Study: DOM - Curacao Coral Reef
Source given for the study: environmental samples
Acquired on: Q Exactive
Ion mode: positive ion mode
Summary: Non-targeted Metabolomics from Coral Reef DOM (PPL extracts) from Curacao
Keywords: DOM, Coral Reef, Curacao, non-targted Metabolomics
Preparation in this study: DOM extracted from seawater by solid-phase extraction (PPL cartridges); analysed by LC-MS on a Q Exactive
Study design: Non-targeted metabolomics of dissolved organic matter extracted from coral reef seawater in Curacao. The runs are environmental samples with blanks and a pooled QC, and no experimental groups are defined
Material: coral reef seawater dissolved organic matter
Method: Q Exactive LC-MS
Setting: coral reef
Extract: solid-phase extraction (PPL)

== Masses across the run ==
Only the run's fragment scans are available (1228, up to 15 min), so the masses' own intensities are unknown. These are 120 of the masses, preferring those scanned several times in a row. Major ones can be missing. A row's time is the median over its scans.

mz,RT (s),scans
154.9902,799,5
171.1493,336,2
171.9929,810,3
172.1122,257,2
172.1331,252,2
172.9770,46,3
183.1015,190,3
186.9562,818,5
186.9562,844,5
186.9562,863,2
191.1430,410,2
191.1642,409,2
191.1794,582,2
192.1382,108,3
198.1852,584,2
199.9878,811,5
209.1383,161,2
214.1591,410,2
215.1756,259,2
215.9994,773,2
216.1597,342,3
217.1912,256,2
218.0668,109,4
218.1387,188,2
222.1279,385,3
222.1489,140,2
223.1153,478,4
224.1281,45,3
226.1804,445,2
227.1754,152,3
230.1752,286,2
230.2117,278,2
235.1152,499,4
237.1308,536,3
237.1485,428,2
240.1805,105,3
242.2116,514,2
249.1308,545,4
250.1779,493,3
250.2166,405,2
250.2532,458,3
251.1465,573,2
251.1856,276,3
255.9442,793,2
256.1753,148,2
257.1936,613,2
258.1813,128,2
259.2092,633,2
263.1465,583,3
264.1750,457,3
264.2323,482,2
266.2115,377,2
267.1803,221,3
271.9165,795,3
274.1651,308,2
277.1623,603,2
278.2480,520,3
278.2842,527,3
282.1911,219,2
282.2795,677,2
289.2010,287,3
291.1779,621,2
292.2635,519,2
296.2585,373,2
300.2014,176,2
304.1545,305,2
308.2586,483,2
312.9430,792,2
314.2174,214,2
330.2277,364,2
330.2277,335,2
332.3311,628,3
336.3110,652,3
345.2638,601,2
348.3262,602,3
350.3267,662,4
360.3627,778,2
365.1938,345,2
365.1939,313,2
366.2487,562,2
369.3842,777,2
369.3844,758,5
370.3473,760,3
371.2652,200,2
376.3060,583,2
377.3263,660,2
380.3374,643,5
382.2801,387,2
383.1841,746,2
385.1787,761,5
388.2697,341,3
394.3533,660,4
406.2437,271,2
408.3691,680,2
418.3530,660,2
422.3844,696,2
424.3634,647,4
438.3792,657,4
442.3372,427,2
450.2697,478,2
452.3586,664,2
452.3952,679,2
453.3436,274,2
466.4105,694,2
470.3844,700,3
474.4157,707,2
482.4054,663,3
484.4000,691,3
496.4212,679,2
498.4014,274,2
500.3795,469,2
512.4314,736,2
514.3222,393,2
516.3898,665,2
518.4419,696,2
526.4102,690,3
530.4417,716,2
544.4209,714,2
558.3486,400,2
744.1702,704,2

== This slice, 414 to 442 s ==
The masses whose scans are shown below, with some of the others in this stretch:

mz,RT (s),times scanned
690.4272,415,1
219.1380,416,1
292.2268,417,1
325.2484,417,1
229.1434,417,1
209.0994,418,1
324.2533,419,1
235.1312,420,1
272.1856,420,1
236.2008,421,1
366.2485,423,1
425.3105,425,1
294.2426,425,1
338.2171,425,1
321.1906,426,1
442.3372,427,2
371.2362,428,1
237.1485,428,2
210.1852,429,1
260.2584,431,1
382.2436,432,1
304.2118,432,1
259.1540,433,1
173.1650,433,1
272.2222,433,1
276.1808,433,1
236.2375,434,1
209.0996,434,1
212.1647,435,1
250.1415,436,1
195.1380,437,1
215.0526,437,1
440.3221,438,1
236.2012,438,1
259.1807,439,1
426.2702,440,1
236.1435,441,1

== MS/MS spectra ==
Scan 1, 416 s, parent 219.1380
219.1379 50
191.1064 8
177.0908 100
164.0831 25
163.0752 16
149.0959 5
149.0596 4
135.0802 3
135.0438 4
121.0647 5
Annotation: The ion is C14H19O2+.
Peak assignments:
  121.0647 C8H9O+ (C6H10O lost)
  135.0438 C8H7O2+ (C6H12 lost)
  149.0596 C9H9O2+ (C5H10 lost)
  149.0959 C10H13O+ (C4H6O lost)
  163.0752 C10H11O2+ (C4H8 lost)
  164.0831 C10H12O2+•
  177.0908 C11H13O2+ (C3H6 lost)
  191.1064 C12H15O2+ (C2H4 lost)
  219.1379 C14H19O2+ (precursor)
Structure candidates for C14H18O2 [M+H]+, most likely first:
  2,2,7,7-tetramethyl-3,6-dihydrofuro[3,2-g][1]benzofuran, CC1(C)Cc2ccc3c(c2O1)OC(C)(C)C3: 7%
  3,8-dimethyl-2,3,4,7,8,9-hexahydropyrano[2,3-g]chromene, CC1COc2cc3c(cc2C1)OCC(C)C3: 5%
  2,2-dimethyl-7-(2-methylprop-2-enoxy)-3H-1-benzofuran, C=C(C)COc1cccc2c1OC(C)(C)C2: 4%
  none of these: 84%

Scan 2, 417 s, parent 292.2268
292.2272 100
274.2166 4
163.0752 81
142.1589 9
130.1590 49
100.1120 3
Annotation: Ion C18H30NO2+, likely [M+H]+ of C18H29NO2; structure open.
Peak assignments:
  130.1590 C8H20N+
  142.1589 C9H20N+
  163.0752 C10H11O2+
  274.2166 C18H28NO+ (H2O lost)
  292.2272 C18H30NO2+ (precursor)
Structure candidates for C18H29NO2 [M+H]+, most likely first:
  6-(dibutylamino)-5,6,7,8-tetrahydronaphthalene-1,2-diol, CCCCN(CCCC)C1CCc2c(ccc(O)c2O)C1: 19%
  none of these: 81%

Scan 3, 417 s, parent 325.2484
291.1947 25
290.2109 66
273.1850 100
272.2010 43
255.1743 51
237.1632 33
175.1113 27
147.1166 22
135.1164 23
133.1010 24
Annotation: Formula candidates: C18H33N2O3+, score 0.69. If right, neutral C18H32N2O3, [M+H]+. If C18H33N2O3+: fragment formulas: 290.2109 C18H28NO2+, 272.2010 C18H26NO+, 175.1113 C12H15O+, 147.1166 C11H15+, 135.1164 C10H15+, 133.1010 C10H13+. Precursor loses H2O + NH3 to 290.2109.

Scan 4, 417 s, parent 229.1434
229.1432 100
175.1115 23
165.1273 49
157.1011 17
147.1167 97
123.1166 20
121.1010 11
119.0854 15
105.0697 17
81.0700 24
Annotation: Tentative: FA 12:2;O2 (C12H20O4, [M+H]+).
Peak assignments:
  81.0700 C6H9+
  105.0697 C8H9+
  119.0854 C9H11+
  121.1010 C9H13+
  123.1166 C9H15+
  147.1167 C11H15+
  157.1011 C12H13+
  165.1273 C11H17O+ (CH2O2 + H2O lost)
  175.1115 C12H15O+ (3 H2O lost)
  229.1432 C12H21O4+ (precursor)

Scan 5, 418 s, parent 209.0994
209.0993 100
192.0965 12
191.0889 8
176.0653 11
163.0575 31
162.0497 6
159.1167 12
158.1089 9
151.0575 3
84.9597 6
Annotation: The ion is C12H17OS+.
Peak assignments:
  151.0575 C9H11S+ (C3H6O lost)
  158.1089 C12H14+•
  159.1167 C12H15+ (H2OS lost)
  162.0497 C10H10S+•
  163.0575 C10H11S+ (C2H6O lost)
  176.0653 C11H12S+•
  191.0889 C12H15S+ (H2O lost)
  192.0965 C12H16S+•
  209.0993 C12H17OS+ (precursor)

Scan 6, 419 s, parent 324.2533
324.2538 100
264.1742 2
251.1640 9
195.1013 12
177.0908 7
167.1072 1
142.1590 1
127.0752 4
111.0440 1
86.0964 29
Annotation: Ion C19H34NO3+, likely [M+H]+ of C19H33NO3; structure open.
Peak assignments:
  86.0964 C5H12N+
  127.0752 C7H11O2+
  142.1590 C9H20N+
  167.1072 C10H15O2+
  177.0908 C11H13O2+
  195.1013 C11H15O3+
  251.1640 C15H23O3+ (C4H11N lost)
  324.2538 C19H34NO3+ (precursor)
Structure candidates for C19H33NO3 [M+H]+, most likely first:
  2-(1,2,2-tributyl-4-oxopiperidin-3-ylidene)acetic acid, CCCCN1CCC(=O)C(=CC(=O)O)C1(CCCC)CCCC: 32%
  none of these: 68%

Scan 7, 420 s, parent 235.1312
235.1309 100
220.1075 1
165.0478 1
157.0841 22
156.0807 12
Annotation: Precursor loses C6H6 to 157.0841. By mass alone: 156.0807 C11H10N+.

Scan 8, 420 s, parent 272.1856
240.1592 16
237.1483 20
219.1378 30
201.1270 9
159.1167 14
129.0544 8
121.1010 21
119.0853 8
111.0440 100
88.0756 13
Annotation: The ion is C14H26NO4+.
Peak assignments:
  111.0440 C6H7O2+
  119.0853 C9H11+
  121.1010 C9H13+
  129.0544 C6H9O3+
  159.1167 C12H15+
  201.1270 C14H17O+
  219.1378 C14H19O2+ (2 H2O + NH3 lost)
  237.1483 C14H21O3+ (H2O + NH3 lost)
  240.1592 C13H22NO3+ (CH4O lost)

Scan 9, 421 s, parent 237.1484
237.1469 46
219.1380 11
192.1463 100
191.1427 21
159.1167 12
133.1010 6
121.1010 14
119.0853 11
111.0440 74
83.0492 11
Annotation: The ion is C14H21O3+. Possibly formed in the source.
Peak assignments:
  83.0492 C5H7O+
  111.0440 C6H7O2+
  119.0853 C9H11+
  121.1010 C9H13+
  133.1010 C10H13+
  159.1167 C12H15+ (C2H6O3 lost)
  191.1427 C13H19O+ (CH2O2 lost)
  219.1380 C14H19O2+ (H2O lost)
  237.1469 C14H21O3+ (precursor)

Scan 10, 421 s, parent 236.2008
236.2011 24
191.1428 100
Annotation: The ion is C15H26NO+.
Peak assignments:
  191.1428 C13H19O+ (C2H7N lost)
  236.2011 C15H26NO+ (precursor)

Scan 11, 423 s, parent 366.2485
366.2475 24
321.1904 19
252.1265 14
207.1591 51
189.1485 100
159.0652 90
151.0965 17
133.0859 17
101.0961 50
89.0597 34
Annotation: Best ion formula, uncertain: C17H36NO7+.
Peak assignments:
  89.0597 C4H9O2+
  101.0961 C6H13O+
  133.0859 C6H13O3+
  151.0965 C6H15O4+
  159.0652 C7H11O4+
  189.1485 C10H21O3+
  207.1591 C10H23O4+
  321.1904 C15H29O7+ (C2H7N lost)
  366.2475 C17H36NO7+ (precursor)
Structure candidates for C17H35NO7 [M+H]+, most likely first:
  CCCCOCCOCCOCCOCCOCCOCC(=O)NC: 13%
  CC(C)(C)OC(=O)CCOCCOCCOCCOCCOCCN: 3%
  none of these: 84%

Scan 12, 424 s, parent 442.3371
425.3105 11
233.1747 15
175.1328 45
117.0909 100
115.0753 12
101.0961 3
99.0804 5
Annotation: [M+NH4]+ of C21H44O8, probably PPG (7), CC(O)COC(C)COC(C)COC(C)COC(C)COC(C)COC(C)CO. Likely class: Organooxygen compounds.
Peak assignments:
  99.0804 C6H11O+
  115.0753 C6H11O2+
  117.0909 C6H13O2+
  175.1328 C9H19O3+
  233.1747 C12H25O4+
  425.3105 C21H45O8+ (NH3 lost)
Structure candidates for C21H44O8 [M+NH4]+, most likely first:
  PPG (7), CC(O)COC(C)COC(C)COC(C)COC(C)COC(C)COC(C)CO: 76%
  CC(O)COCC(C)OCC(C)OCC(C)OCC(C)OCC(C)OCC(C)O: 4%
  none of these: 20%

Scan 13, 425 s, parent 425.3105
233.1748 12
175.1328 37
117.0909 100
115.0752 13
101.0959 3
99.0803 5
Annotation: Elutes with scan 12, and together they fit one molecule, C21H44O8, as [M+NH4]+ there and [M+H]+ here. Tentatively PPG (7), CC(O)COC(C)COC(C)COC(C)COC(C)COC(C)COC(C)CO (C21H44O8, [M+H]+).
Peak assignments:
  99.0803 C6H11O+
  115.0752 C6H11O2+
  117.0909 C6H13O2+
  175.1328 C9H19O3+
  233.1748 C12H25O4+
Structure candidates for C21H44O8 [M+H]+, most likely first:
  PPG (7), CC(O)COC(C)COC(C)COC(C)COC(C)COC(C)COC(C)CO: 69%
  CC(O)COCC(C)OCC(C)OCC(C)OCC(C)OCC(C)OCC(C)O: 7%
  OCCCOCCCOCCCOCCCOCCCOCCCOCCCO: 6%
  none of these: 18%

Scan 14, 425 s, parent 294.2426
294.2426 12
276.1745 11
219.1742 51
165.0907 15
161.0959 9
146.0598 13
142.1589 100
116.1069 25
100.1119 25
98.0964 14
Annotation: The ion is C18H32NO2+.
Peak assignments:
  98.0964 C6H12N+
  100.1119 C6H14N+
  116.1069 C6H14NO+
  142.1589 C9H20N+
  161.0959 C11H13O+
  165.0907 C10H13O2+
  219.1742 C15H23O+ (C3H9NO lost)
  294.2426 C18H32NO2+ (precursor)

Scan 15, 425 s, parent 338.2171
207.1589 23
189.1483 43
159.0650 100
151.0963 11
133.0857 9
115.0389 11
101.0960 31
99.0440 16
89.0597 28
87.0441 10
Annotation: Ion C15H32NO7+, likely [M+NH4]+ of C15H28O7; structure open.
Peak assignments:
  87.0441 C4H7O2+
  89.0597 C4H9O2+
  99.0440 C5H7O2+
  101.0960 C6H13O+
  115.0389 C5H7O3+
  133.0857 C6H13O3+
  151.0963 C6H15O4+
  159.0650 C7H11O4+
  189.1483 C10H21O3+
  207.1589 C10H23O4+
Structure candidates for C15H28O7 [M+NH4]+, most likely first:
  CCCCOCCOCCOCCOC(=O)CCCC(=O)O (in silico): 7%
  CCCCOCCOCCOCCOC(=O)C(C)OC(C)=O (in silico): 4%
  none of these: 89%

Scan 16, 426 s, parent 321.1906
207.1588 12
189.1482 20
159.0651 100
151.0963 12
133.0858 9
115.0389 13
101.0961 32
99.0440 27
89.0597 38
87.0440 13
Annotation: Comes out with scan 15, and the two masses fit one molecule, C15H28O7, as [M+NH4]+ there and [M+H]+ here. The ion is then C15H29O7+.
Peak assignments:
  87.0440 C4H7O2+
  89.0597 C4H9O2+
  99.0440 C5H7O2+
  101.0961 C6H13O+
  115.0389 C5H7O3+
  133.0858 C6H13O3+
  151.0963 C6H15O4+
  159.0651 C7H11O4+
  189.1482 C10H21O3+
  207.1588 C10H23O4+

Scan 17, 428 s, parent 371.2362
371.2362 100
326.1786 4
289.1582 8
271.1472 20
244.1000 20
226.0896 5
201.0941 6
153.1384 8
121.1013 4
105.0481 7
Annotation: Best ion formula, uncertain: C19H35N2O3S+.
Peak assignments:
  105.0481 C3H9N2S+
  121.1013 C9H13+
  153.1384 C9H17N2+
  201.0941 C10H17O2S+
  226.0896 C11H16NO2S+
  244.1000 C11H18NO3S+
  271.1472 C13H23N2O2S+
  289.1582 C13H25N2O3S+ (C6H10 lost)
  326.1786 C17H28NO3S+ (C2H7N lost)
  371.2362 C19H35N2O3S+ (precursor)

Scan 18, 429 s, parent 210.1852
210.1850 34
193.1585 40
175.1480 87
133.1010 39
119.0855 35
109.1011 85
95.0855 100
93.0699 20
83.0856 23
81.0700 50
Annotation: The ion is C13H24NO+.
Peak assignments:
  81.0700 C6H9+
  83.0856 C6H11+
  93.0699 C7H9+
  95.0855 C7H11+
  109.1011 C8H13+
  133.1010 C10H13+
  175.1480 C13H19+ (H2O + NH3 lost)
  193.1585 C13H21O+ (NH3 lost)
  210.1850 C13H24NO+ (precursor)

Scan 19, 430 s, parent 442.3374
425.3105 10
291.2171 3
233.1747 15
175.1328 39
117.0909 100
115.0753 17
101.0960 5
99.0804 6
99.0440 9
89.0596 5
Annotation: [M+NH4]+ of C21H44O8, probably PPG (7), CC(O)COC(C)COC(C)COC(C)COC(C)COC(C)COC(C)CO. Likely class: Organooxygen compounds.
Peak assignments:
  89.0596 C4H9O2+
  99.0440 C5H7O2+
  99.0804 C6H11O+
  101.0960 C6H13O+
  115.0753 C6H11O2+
  117.0909 C6H13O2+
  175.1328 C9H19O3+
  233.1747 C12H25O4+
  425.3105 C21H45O8+ (NH3 lost)
Structure candidates for C21H44O8 [M+NH4]+, most likely first:
  PPG (7), CC(O)COC(C)COC(C)COC(C)COC(C)COC(C)COC(C)CO: 76%
  CC(O)COCC(C)OCC(C)OCC(C)OCC(C)OCC(C)OCC(C)O: 4%
  none of these: 20%

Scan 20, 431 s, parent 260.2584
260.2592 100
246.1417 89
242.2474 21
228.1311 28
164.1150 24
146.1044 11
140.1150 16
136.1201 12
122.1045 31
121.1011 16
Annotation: Precursor loses H2O to 242.2474.

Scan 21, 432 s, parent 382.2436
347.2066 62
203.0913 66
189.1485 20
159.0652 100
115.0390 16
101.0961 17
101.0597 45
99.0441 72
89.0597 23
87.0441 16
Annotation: Ion C17H36NO8+, likely [M+NH4]+ of C17H32O8; structure open.
Peak assignments:
  87.0441 C4H7O2+
  89.0597 C4H9O2+
  99.0441 C5H7O2+
  101.0597 C5H9O2+
  101.0961 C6H13O+
  115.0390 C5H7O3+
  159.0652 C7H11O4+
  189.1485 C10H21O3+
  203.0913 C9H15O5+
  347.2066 C17H31O7+ (H2O + NH3 lost)
Structure candidates for C17H32O8 [M+NH4]+, most likely first:
  CCCCOCCOCCOCCOCCOC(=O)CCCC(=O)O (in silico): 16%
  none of these: 84%

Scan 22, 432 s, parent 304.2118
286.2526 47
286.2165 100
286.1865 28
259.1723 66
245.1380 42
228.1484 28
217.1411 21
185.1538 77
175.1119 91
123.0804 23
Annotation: Precursor loses C3H9N to 245.1380.

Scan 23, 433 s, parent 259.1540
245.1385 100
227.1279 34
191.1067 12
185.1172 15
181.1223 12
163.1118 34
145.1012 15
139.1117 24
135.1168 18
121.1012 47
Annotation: Ion C13H23O5+, likely [M+H]+ of C13H22O5; structure open.
Peak assignments:
  121.1012 C9H13+
  135.1168 C10H15+
  139.1117 C9H15O+
  145.1012 C11H13+
  163.1118 C11H15O+
  181.1223 C11H17O2+ (C2H6O3 lost)
  185.1172 C10H17O3+ (C3H6O2 lost)
  191.1067 C12H15O2+
  227.1279 C12H19O4+ (CH4O lost)
  245.1385 C12H21O5+ (CH2 lost)

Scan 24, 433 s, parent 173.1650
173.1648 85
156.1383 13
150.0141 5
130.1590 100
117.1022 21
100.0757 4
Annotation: Ion C9H21N2O+, likely [M+H]+ of C9H20N2O; structure open.
Peak assignments:
  100.0757 C5H10NO+ (C4H11N lost)
  117.1022 C5H13N2O+ (C4H8 lost)
  130.1590 C8H20N+ (HNCO lost)
  156.1383 C9H18NO+ (NH3 lost)
  173.1648 C9H21N2O+ (precursor)
Structure candidates for C9H20N2O [M+H]+, most likely first:
  1,1-dibutylurea, CCCCN(CCCC)C(N)=O: 46%
  none of these: 54%

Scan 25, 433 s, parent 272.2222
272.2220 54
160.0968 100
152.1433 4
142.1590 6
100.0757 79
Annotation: Ion C15H30NO3+, likely [M+H]+ of C15H29NO3; structure open. This scan alone may not settle the call.
Peak assignments:
  100.0757 C5H10NO+
  142.1590 C9H20N+
  152.1433 C10H18N+
  160.0968 C7H14NO3+
  272.2220 C15H30NO3+ (precursor)

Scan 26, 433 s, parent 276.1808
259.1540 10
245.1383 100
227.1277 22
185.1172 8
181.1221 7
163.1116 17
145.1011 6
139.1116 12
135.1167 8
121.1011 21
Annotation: Comes out with scan 23, and together they fit one molecule, C13H22O5, as [M+H]+ there and [M+NH4]+ here. That would make the ion C13H26NO5+.
Peak assignments:
  121.1011 C9H13+
  135.1167 C10H15+
  139.1116 C9H15O+
  145.1011 C11H13+
  163.1116 C11H15O+
  181.1221 C11H17O2+
  185.1172 C10H17O3+ (C3H9NO2 lost)
  227.1277 C12H19O4+
  245.1383 C12H21O5+ (CH5N lost)
  259.1540 C13H23O5+ (NH3 lost)

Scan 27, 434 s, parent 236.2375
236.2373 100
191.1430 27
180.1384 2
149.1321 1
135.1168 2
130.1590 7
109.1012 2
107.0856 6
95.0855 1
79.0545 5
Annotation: Best ion formula, uncertain: C16H30N+.

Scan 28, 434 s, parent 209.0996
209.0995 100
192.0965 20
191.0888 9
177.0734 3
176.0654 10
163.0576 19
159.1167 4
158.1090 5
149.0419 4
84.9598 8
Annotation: The ion is C12H17OS+.
Peak assignments:
  149.0419 C9H9S+ (C3H8O lost)
  158.1090 C12H14+•
  159.1167 C12H15+ (H2OS lost)
  163.0576 C10H11S+ (C2H6O lost)
  176.0654 C11H12S+•
  177.0734 C11H13S+ (CH4O lost)
  191.0888 C12H15S+ (H2O lost)
  192.0965 C12H16S+•
  209.0995 C12H17OS+ (precursor)

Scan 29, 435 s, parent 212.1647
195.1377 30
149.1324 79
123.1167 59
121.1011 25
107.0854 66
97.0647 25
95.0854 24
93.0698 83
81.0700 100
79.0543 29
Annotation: The ion is C12H22NO2+.
Peak assignments:
  79.0543 C6H7+
  81.0700 C6H9+
  93.0698 C7H9+
  95.0854 C7H11+
  97.0647 C6H9O+
  107.0854 C8H11+
  121.1011 C9H13+ (C3H9NO2 lost)
  123.1167 C9H15+ (C3H7NO2 lost)
  149.1324 C11H17+ (CH5NO2 lost)
  195.1377 C12H19O2+ (NH3 lost)

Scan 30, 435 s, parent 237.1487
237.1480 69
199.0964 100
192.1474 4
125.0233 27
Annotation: The ion is C14H21O3+. This scan alone may not settle the call.

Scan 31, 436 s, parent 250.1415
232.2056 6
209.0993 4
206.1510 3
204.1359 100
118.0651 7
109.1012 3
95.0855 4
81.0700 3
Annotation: Best ion formula, uncertain: C12H21NNaO3+.
Peak assignments:
  118.0651 C8H8N+
  204.1359 C11H19NNaO+ (CH2O2 lost)

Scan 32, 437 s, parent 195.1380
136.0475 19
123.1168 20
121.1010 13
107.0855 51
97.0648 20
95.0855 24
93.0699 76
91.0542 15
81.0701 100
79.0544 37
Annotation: The ion is C12H19O2+.
Peak assignments:
  79.0544 C6H7+
  81.0701 C6H9+
  91.0542 C7H7+
  93.0699 C7H9+
  95.0855 C7H11+
  97.0648 C6H9O+ (C6H10O lost)
  107.0855 C8H11+ (C4H8O2 lost)
  121.1010 C9H13+ (C3H6O2 lost)
  123.1168 C9H15+ (C3H4O2 lost)

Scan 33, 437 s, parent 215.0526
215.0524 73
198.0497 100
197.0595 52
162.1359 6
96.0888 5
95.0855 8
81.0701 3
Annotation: Best ion formula, uncertain: C13H11OS+.
Peak assignments:
  198.0497 C13H10S+•
  215.0524 C13H11OS+ (precursor)
Structure candidates for C13H10OS [M+H]+, most likely first:
  9H-thioxanthene 10-oxide, O=S1c2ccccc2Cc2ccccc21: 21%
  1-methyldibenzothiophene 5-oxide, Cc1cccc2c1-c1ccccc1S2=O: 4%
  none of these: 75%

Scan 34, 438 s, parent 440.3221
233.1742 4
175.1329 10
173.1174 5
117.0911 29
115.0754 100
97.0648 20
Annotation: Ion C21H46NO8+, likely [M+NH4]+ of C21H42O8; structure open.
Peak assignments:
  97.0648 C6H9O+
  115.0754 C6H11O2+
  117.0911 C6H13O2+
  173.1174 C9H17O3+
  175.1329 C9H19O3+
  233.1742 C12H25O4+
Structure candidates for C21H42O8 [M+NH4]+, most likely first:
  CC(O)COC(C)COC(C)COC(C)COC(C)COC(C)COCC1CO1 (in silico): 13%
  none of these: 87%

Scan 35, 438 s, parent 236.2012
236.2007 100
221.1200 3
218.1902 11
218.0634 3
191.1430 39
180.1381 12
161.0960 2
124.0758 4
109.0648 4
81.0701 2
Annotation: Ion C15H26NO+, likely [M+H]+ of C15H25NO; structure open.
Peak assignments:
  81.0701 C6H9+
  109.0648 C7H9O+
  124.0758 C7H10NO+
  180.1381 C11H18NO+ (C4H8 lost)
  191.1430 C13H19O+ (C2H7N lost)
  218.1902 C15H24N+ (H2O lost)
  236.2007 C15H26NO+ (precursor)
Structure candidates for C15H25NO [M+H]+, most likely first:
  4-[(dimethylamino)methyl]-2,6-di(propan-2-yl)phenol, CC(C)c1cc(CN(C)C)cc(C(C)C)c1O: 32%
  none of these: 68%

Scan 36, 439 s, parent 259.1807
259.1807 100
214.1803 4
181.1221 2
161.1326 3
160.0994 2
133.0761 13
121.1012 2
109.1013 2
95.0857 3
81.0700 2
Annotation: By mass alone: 161.1326 C12H17+, 133.0761 C8H9N2+, 121.1012 C9H13+, 109.1013 C8H13+, 95.0857 C7H11+, 81.0700 C6H9+.

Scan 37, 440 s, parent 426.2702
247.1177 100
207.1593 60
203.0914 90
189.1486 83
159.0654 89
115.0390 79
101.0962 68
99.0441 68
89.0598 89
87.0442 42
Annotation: Best ion formula, uncertain: C19H40NO9+. This scan alone may not settle the call.
Peak assignments:
  87.0442 C4H7O2+
  89.0598 C4H9O2+
  99.0441 C5H7O2+
  101.0962 C6H13O+
  115.0390 C5H7O3+
  159.0654 C7H11O4+
  189.1486 C10H21O3+
  203.0914 C9H15O5+
  207.1593 C10H23O4+

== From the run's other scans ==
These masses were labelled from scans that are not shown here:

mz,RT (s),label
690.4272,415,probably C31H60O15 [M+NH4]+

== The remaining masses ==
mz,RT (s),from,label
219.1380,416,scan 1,C14H19O2+
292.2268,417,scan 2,probably C18H29NO2 [M+H]+
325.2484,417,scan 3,unlabelled
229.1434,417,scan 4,"tentatively FA 12:2;O2 or an isomer, C12H20O4 [M+H]+"
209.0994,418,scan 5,C12H17OS+
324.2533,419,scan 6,probably C19H33NO3 [M+H]+
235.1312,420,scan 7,unlabelled
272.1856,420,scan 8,C14H26NO4+
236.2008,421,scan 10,C15H26NO+
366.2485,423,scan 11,tentatively C17H36NO7+
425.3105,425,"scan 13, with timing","probably [M+H]+ of the molecule that gives 442.3372 (likely PPG (7)), usually a lab contaminant"
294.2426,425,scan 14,C18H32NO2+
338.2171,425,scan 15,probably C15H28O7 [M+NH4]+
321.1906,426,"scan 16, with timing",probably [M+H]+ of the molecule that gives 338.2171 (C15H28O7)
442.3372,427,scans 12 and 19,"likely PPG (7), C21H44O8 [M+NH4]+, usually a lab contaminant"
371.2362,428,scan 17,tentatively C19H35N2O3S+
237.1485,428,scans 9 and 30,C14H21O3+
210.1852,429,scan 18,C13H24NO+
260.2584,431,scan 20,unlabelled
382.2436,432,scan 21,probably C17H32O8 [M+NH4]+
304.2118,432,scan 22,unlabelled
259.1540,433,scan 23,probably C13H22O5 [M+H]+
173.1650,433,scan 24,probably C9H20N2O [M+H]+
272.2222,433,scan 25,probably C15H29NO3 [M+H]+
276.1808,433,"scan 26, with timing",probably [M+NH4]+ of the molecule that gives 259.1540 (C13H22O5)
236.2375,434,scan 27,tentatively C16H30N+
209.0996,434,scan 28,C12H17OS+
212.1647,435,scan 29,C12H22NO2+
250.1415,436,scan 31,tentatively C12H21NNaO3+
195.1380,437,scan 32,C12H19O2+
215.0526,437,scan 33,tentatively C13H11OS+
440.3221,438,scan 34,probably C21H42O8 [M+NH4]+
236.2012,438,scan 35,probably C15H25NO [M+H]+
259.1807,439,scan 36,unlabelled
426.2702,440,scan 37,tentatively C19H40NO9+
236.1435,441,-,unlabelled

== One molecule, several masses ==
- At 425 s, 2 masses probably come from one molecule, C15H28O7: 338.2171 [M+NH4]+ and 321.1906 [M+H]+.
- At 427 s, 2 masses probably come from one molecule, likely PPG (7) (C21H44O8), usually a lab contaminant: 442.3372 [M+NH4]+ and 425.3105 [M+H]+.
- At 433 s, 2 masses probably come from one molecule, C13H22O5: 259.1540 [M+H]+ and 276.1808 [M+NH4]+.